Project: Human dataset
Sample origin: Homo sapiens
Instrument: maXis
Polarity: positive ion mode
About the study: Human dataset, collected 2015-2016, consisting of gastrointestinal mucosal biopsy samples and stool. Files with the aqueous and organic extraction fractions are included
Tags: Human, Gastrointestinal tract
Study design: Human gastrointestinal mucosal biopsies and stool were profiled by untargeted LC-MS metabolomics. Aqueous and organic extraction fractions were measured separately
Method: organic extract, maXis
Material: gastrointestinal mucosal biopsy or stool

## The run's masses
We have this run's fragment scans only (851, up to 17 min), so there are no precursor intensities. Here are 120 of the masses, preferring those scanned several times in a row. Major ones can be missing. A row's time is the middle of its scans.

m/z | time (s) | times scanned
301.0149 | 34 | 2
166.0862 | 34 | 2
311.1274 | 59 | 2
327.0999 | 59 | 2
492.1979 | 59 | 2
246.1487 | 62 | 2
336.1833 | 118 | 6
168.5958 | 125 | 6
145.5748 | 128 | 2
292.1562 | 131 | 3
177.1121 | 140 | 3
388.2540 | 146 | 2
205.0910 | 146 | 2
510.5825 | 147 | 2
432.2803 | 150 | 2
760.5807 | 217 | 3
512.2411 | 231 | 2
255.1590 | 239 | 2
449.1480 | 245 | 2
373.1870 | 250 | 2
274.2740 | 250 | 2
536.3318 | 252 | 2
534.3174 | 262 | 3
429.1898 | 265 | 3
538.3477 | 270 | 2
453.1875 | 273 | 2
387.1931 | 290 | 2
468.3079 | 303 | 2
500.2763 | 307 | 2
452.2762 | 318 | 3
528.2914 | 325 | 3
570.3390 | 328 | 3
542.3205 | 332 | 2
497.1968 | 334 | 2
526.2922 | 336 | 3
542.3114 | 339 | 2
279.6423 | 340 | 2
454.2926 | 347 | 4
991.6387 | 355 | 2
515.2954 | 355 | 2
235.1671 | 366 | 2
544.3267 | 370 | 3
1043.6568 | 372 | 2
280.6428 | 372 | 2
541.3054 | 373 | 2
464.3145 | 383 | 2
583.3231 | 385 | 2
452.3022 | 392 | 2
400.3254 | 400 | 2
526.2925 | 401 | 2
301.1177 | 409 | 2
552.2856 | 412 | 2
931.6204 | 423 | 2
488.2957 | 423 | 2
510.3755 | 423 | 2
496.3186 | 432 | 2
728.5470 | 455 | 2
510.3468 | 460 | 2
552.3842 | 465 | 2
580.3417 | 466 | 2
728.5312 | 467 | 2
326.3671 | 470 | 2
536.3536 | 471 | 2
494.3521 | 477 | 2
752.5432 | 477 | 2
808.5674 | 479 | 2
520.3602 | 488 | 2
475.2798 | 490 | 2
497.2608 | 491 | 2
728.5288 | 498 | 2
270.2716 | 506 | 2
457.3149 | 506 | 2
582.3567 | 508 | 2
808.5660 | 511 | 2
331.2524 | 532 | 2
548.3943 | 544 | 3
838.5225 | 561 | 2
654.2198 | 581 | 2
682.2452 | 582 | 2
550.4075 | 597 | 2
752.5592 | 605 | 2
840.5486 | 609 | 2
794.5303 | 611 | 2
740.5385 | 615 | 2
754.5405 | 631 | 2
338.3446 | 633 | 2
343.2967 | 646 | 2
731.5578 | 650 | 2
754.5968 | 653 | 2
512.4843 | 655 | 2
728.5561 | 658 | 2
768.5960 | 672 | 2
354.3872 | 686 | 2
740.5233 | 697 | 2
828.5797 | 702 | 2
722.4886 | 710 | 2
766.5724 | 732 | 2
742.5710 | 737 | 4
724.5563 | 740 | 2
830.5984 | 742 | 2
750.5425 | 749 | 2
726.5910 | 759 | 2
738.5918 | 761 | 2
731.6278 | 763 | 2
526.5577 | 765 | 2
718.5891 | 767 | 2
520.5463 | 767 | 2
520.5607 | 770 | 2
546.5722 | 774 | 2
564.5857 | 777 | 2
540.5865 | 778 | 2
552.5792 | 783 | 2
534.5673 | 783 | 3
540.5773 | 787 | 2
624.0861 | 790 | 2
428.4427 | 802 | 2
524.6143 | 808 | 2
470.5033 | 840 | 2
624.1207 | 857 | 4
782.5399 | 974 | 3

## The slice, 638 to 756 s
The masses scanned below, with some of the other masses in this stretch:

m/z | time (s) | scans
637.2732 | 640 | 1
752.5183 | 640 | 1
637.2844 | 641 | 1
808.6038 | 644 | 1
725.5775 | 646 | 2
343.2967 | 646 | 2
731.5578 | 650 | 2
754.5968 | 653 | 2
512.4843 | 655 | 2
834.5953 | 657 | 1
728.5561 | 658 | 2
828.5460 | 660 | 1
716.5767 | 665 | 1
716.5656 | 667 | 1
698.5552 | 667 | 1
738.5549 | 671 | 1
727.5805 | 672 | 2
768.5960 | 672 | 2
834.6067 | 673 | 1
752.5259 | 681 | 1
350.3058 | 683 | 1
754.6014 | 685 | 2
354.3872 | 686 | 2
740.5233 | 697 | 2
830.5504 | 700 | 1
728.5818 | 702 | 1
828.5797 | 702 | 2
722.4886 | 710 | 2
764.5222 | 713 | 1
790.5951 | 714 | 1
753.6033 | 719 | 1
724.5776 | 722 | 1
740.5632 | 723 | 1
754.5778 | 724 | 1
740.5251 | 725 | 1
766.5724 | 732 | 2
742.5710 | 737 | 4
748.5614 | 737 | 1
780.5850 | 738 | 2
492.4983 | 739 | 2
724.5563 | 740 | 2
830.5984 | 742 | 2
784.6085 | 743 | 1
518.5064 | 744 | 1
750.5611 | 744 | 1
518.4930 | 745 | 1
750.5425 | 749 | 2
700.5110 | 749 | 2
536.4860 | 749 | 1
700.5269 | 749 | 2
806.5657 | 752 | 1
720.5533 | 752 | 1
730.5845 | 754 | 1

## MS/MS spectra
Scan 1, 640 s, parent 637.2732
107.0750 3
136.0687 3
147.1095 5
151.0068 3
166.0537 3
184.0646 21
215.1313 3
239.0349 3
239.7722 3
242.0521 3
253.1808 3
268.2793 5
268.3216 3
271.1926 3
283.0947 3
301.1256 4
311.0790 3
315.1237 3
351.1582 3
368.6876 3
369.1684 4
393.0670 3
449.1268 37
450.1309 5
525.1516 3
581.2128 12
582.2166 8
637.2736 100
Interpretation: Neutral losses: C4H8 to 581.2128. Formula: undetermined. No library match.

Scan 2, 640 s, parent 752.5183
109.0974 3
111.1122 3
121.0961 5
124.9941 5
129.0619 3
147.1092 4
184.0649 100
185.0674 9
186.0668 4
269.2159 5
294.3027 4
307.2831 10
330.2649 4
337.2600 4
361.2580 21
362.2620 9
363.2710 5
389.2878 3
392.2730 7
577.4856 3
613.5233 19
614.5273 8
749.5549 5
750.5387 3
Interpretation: Ion formula probably C42H75NO8P+. A better scan would help confirm this.
Peak formulas, by exact mass: m/z 613.5233 C40H69O4+ (C2H6NO4P lost)

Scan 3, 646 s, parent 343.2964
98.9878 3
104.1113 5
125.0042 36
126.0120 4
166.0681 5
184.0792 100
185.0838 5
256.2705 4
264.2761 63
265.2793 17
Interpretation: Ion formula probably C22H40NaO+. This ion alone may not settle the call. Much of the strong signal is not assigned to this ion.

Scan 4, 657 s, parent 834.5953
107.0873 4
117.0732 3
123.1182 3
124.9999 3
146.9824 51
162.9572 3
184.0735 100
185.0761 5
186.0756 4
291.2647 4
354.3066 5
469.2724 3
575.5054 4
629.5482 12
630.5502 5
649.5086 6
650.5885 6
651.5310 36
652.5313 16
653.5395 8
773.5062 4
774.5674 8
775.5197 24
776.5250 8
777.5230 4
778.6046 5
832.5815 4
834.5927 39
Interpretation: Probably PC 40:6, C48H84NO8P, as [M+H]+. A better scan would help confirm this.
Peak formulas, by exact mass: m/z 629.5482 C41H73O4+; m/z 775.5197 C45H76O8P+ (C3H9N lost); m/z 778.6046 C46H85NO6P+ (C2O2 lost); m/z 834.5927 C48H85NO8P+ (precursor)

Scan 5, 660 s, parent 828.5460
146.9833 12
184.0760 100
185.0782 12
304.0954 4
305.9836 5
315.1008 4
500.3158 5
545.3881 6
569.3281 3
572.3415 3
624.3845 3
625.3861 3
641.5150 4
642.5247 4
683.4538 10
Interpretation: Ion C48H79NO8P+, likely [M+H-H2O]+ of C48H80NO9P; structure open. Likely class: Glycerophospholipids.
Peak formulas, by exact mass: m/z 146.9833 C4H4O4P+; m/z 500.3158 C26H47NO6P+

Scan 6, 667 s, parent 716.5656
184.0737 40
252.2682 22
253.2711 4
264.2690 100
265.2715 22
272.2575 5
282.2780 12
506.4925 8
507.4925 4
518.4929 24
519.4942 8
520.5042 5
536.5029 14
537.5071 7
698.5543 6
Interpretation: C40H77NO9, [M+H]+: HexCer 34:1;O3 or an isomer (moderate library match). Belongs to hexosylceramide.
Peak formulas, by exact mass: m/z 252.2682 C17H34N+; m/z 264.2690 C18H34N+; m/z 272.2575 C16H34NO2+; m/z 282.2780 C18H36NO+; m/z 506.4925 C33H64NO2+; m/z 518.4929 C34H64NO2+ (C6H14O7 lost); m/z 520.5042 C34H66NO2+ (C6H12O7 lost); m/z 536.5029 C34H66NO3+ (C6H12O6 lost)

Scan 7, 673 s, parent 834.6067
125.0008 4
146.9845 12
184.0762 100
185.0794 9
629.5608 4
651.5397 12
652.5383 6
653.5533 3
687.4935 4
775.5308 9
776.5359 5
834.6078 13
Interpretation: Probably PC 40:6, C48H84NO8P, as [M+H]+.
Peak formulas, by exact mass: m/z 125.0008 C2H6O4P+; m/z 146.9845 C4H4O4P+; m/z 652.5383 C39H75NO4P+ (C9H10O4 lost); m/z 775.5308 C45H76O8P+ (C3H9N lost); m/z 834.6078 C48H85NO8P+ (precursor)

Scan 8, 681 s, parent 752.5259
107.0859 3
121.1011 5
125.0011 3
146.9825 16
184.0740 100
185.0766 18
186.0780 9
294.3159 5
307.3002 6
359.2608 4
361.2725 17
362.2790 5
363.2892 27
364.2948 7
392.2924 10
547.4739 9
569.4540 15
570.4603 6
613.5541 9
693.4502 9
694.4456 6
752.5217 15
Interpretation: Tentatively the lipid PC 34:5 (C42H74NO8P, [M+H]+). A better scan would help confirm this.
Peak formulas, by exact mass: m/z 121.1011 C9H13+; m/z 294.3159 C20H40N+; m/z 307.3002 C21H39O+; m/z 361.2725 C23H37O3+; m/z 362.2790 C19H41NO3P+; m/z 363.2892 C23H39O3+; m/z 547.4739 C35H63O4+; m/z 613.5541 C41H73O3+ (CH2NO5P lost); m/z 693.4502 C39H66O8P+ (C3H9N lost); m/z 694.4456 C38H65NO8P+ (C4H10 lost); m/z 752.5217 C42H75NO8P+ (precursor)

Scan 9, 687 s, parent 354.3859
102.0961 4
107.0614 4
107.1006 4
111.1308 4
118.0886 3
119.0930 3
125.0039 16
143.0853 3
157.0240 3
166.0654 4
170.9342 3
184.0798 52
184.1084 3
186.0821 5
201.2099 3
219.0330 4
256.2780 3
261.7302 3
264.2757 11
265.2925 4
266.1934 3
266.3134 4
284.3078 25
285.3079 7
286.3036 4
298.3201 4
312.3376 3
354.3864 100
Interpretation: By mass alone: 143.0853 C11H11+. Formula: undetermined. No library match.

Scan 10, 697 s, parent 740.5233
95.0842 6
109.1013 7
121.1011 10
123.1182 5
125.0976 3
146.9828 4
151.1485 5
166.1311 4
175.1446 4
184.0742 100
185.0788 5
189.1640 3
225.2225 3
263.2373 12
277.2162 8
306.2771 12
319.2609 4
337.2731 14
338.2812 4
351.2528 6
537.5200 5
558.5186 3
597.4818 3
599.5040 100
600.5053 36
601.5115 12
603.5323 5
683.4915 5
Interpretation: The ion is C41H75NO8P+. Likely class: Glycerophospholipids. A better scan would help confirm this.
Peak formulas, by exact mass: m/z 95.0842 C7H11+; m/z 109.1013 C8H13+; m/z 121.1011 C9H13+; m/z 146.9828 C4H4O4P+; m/z 151.1485 C11H19+; m/z 263.2373 C18H31O+; m/z 277.2162 C18H29O2+; m/z 306.2771 C20H36NO+; m/z 319.2609 C21H35O2+; m/z 337.2731 C21H37O3+; m/z 351.2528 C21H35O4+; m/z 537.5200 C35H69O3+; m/z 599.5040 C39H67O4+ (C2H8NO4P lost); m/z 603.5323 C39H71O4+ (C2H4NO4P lost)

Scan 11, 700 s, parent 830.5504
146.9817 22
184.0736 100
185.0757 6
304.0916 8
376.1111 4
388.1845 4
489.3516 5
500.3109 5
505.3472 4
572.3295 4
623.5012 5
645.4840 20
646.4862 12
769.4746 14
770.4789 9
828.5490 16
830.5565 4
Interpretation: Ion formula probably C44H81NO11P+.
Peak formulas, by exact mass: m/z 489.3516 C30H50O3P+; m/z 500.3109 C26H47NO6P+; m/z 830.5565 C44H81NO11P+ (precursor)

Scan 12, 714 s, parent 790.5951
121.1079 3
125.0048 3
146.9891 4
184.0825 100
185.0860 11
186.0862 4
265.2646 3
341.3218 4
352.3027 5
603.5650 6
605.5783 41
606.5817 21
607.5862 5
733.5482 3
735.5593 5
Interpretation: Probably PS O-37:1, C43H84NO9P, as [M+H]+.
Peak formulas, by exact mass: m/z 606.5817 C39H76NO3+ (C4H9O6P lost)

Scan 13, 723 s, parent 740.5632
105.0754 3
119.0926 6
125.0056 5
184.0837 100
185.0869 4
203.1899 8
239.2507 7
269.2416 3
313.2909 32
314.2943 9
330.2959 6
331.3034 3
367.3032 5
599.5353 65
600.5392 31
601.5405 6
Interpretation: Ion formula probably C42H79NO7P+. A better scan would help confirm this.
Peak formulas, by exact mass: m/z 313.2909 C23H37+; m/z 599.5353 C40H71O3+ (C2H8NO4P lost)

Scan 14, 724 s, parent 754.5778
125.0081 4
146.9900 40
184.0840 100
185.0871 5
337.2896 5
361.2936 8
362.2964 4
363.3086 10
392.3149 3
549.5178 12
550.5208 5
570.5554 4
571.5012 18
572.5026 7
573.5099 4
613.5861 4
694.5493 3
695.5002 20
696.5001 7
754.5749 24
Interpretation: Ion formula probably C43H81NO7P+. A better scan would help confirm this. Much of the strong signal is not assigned to this ion.

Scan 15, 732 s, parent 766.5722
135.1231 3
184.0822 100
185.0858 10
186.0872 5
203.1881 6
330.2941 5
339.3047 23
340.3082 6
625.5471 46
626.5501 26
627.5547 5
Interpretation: Ion formula probably C44H81NO7P+.

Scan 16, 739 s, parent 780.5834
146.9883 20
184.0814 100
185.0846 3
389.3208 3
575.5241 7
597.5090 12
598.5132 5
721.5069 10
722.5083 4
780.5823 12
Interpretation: Ion formula probably C45H83NO7P+. A better scan would help confirm this.

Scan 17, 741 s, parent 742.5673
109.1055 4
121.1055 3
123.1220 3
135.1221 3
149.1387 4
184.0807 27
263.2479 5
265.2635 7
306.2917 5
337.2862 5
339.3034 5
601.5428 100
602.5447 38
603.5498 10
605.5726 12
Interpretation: Ion C42H81NO7P+, likely [M+H]+ of C42H80NO7P; structure open. A better scan would help confirm this.
Peak formulas, by exact mass: m/z 339.3034 C25H39+

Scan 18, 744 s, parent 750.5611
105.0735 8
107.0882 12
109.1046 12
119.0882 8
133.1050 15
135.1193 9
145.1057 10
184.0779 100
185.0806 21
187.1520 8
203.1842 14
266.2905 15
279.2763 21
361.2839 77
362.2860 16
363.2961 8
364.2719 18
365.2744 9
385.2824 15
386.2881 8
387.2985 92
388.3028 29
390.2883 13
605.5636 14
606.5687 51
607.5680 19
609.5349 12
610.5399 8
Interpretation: Ion formula probably C40H81NO9P+. A better scan would help confirm this.
Peak formulas, by exact mass: m/z 361.2839 C20H42O3P+; m/z 364.2719 C18H38NO6+; m/z 386.2881 C21H40NO5+; m/z 605.5636 C36H78O4P+ (C4H3NO5 lost); m/z 607.5680 C39H75O4+ (CH6NO5P lost); m/z 609.5349 C38H74O3P+ (C2H7NO6 lost); m/z 610.5399 C37H72NO5+ (C3H9O4P lost)

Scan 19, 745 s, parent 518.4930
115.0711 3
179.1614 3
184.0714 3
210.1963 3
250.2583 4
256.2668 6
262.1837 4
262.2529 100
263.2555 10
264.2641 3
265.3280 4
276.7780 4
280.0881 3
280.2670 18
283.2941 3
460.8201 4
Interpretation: Tentatively the lipid Cer 34:2;O2 (C34H65NO3, [M+H-H2O]+). A better scan would help confirm this.
Peak formulas, by exact mass: m/z 262.2529 C18H32N+

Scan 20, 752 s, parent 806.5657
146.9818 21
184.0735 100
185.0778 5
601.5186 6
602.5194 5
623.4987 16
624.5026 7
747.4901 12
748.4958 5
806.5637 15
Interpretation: Ion C46H81NO8P+, likely [M+H]+ of C46H80NO8P; structure open. Likely class: Glycerophospholipids.
Peak formulas, by exact mass: m/z 601.5186 C39H69O4+; m/z 747.4901 C43H72O8P+ (C3H9N lost); m/z 806.5637 C46H81NO8P+ (precursor)

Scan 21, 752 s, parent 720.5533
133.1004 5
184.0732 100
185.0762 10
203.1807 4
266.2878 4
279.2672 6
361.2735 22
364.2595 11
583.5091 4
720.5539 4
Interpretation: Fragments are those of a phosphatidylcholine. Mass fits PC 31:0, C39H78NO8P, as [M+H]+.
Peak formulas, by exact mass: m/z 133.1004 C10H13+; m/z 279.2672 C19H35O+; m/z 361.2735 C23H37O3+; m/z 364.2595 C18H39NO4P+; m/z 720.5539 C39H79NO8P+ (precursor)

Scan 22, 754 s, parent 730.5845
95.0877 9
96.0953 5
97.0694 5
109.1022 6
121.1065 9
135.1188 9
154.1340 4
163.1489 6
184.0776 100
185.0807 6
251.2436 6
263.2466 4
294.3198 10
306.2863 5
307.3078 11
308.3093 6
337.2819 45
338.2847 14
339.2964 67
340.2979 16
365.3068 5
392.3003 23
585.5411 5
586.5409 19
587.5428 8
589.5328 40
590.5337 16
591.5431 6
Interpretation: By mass alone: 163.1489 C12H19+, 109.1022 C8H13+. Formula: undetermined. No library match.

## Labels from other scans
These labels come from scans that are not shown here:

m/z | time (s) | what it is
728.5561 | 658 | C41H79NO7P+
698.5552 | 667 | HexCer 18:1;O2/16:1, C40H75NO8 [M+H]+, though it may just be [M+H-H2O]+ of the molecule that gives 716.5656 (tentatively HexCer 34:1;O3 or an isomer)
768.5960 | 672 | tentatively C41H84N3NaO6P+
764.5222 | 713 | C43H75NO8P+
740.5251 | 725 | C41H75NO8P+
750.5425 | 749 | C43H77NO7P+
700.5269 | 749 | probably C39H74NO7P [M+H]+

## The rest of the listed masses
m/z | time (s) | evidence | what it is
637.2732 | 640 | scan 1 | unknown
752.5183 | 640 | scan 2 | tentatively C42H75NO8P+
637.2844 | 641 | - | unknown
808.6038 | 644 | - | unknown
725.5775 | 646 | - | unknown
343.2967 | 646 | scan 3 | tentatively C22H40NaO+ (the spectrum may be mixed)
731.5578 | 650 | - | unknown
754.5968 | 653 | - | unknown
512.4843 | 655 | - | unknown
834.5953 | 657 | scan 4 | likely PC 40:6, C48H84NO8P [M+H]+
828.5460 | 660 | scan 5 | probably C48H80NO9P [M+H-H2O]+
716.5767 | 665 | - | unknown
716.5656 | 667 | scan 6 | tentatively HexCer 34:1;O3 or an isomer, C40H77NO9 [M+H]+
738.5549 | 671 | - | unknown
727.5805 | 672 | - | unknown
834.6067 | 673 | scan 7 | likely PC 40:6, C48H84NO8P [M+H]+
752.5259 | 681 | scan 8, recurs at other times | tentatively PC 34:5, C42H74NO8P [M+H]+ (perhaps background, or a peak's tail)
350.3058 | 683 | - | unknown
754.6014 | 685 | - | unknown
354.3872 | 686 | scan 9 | unknown
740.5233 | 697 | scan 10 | probably C41H75NO8P+
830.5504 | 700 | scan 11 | tentatively C44H81NO11P+
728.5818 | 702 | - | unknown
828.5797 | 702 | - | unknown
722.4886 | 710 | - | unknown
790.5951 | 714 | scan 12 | likely PS O-37:1, C43H84NO9P [M+H]+
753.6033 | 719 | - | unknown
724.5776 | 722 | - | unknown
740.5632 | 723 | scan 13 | tentatively C42H79NO7P+
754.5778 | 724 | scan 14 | tentatively C43H81NO7P+ (the spectrum may be mixed)
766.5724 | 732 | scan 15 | tentatively C44H81NO7P+
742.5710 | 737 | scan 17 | probably C42H80NO7P [M+H]+
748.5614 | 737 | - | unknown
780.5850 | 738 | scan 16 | tentatively C45H83NO7P+
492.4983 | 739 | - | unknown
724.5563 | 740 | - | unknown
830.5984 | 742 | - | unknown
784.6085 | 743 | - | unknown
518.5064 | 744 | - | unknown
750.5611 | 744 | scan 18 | tentatively C40H81NO9P+
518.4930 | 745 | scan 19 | tentatively Cer 34:2;O2, C34H65NO3 [M+H-H2O]+
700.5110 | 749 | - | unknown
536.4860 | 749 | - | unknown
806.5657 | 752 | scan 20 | probably C46H80NO8P [M+H]+
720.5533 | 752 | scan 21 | PC 31:0, C39H78NO8P [M+H]+
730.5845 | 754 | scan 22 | unknown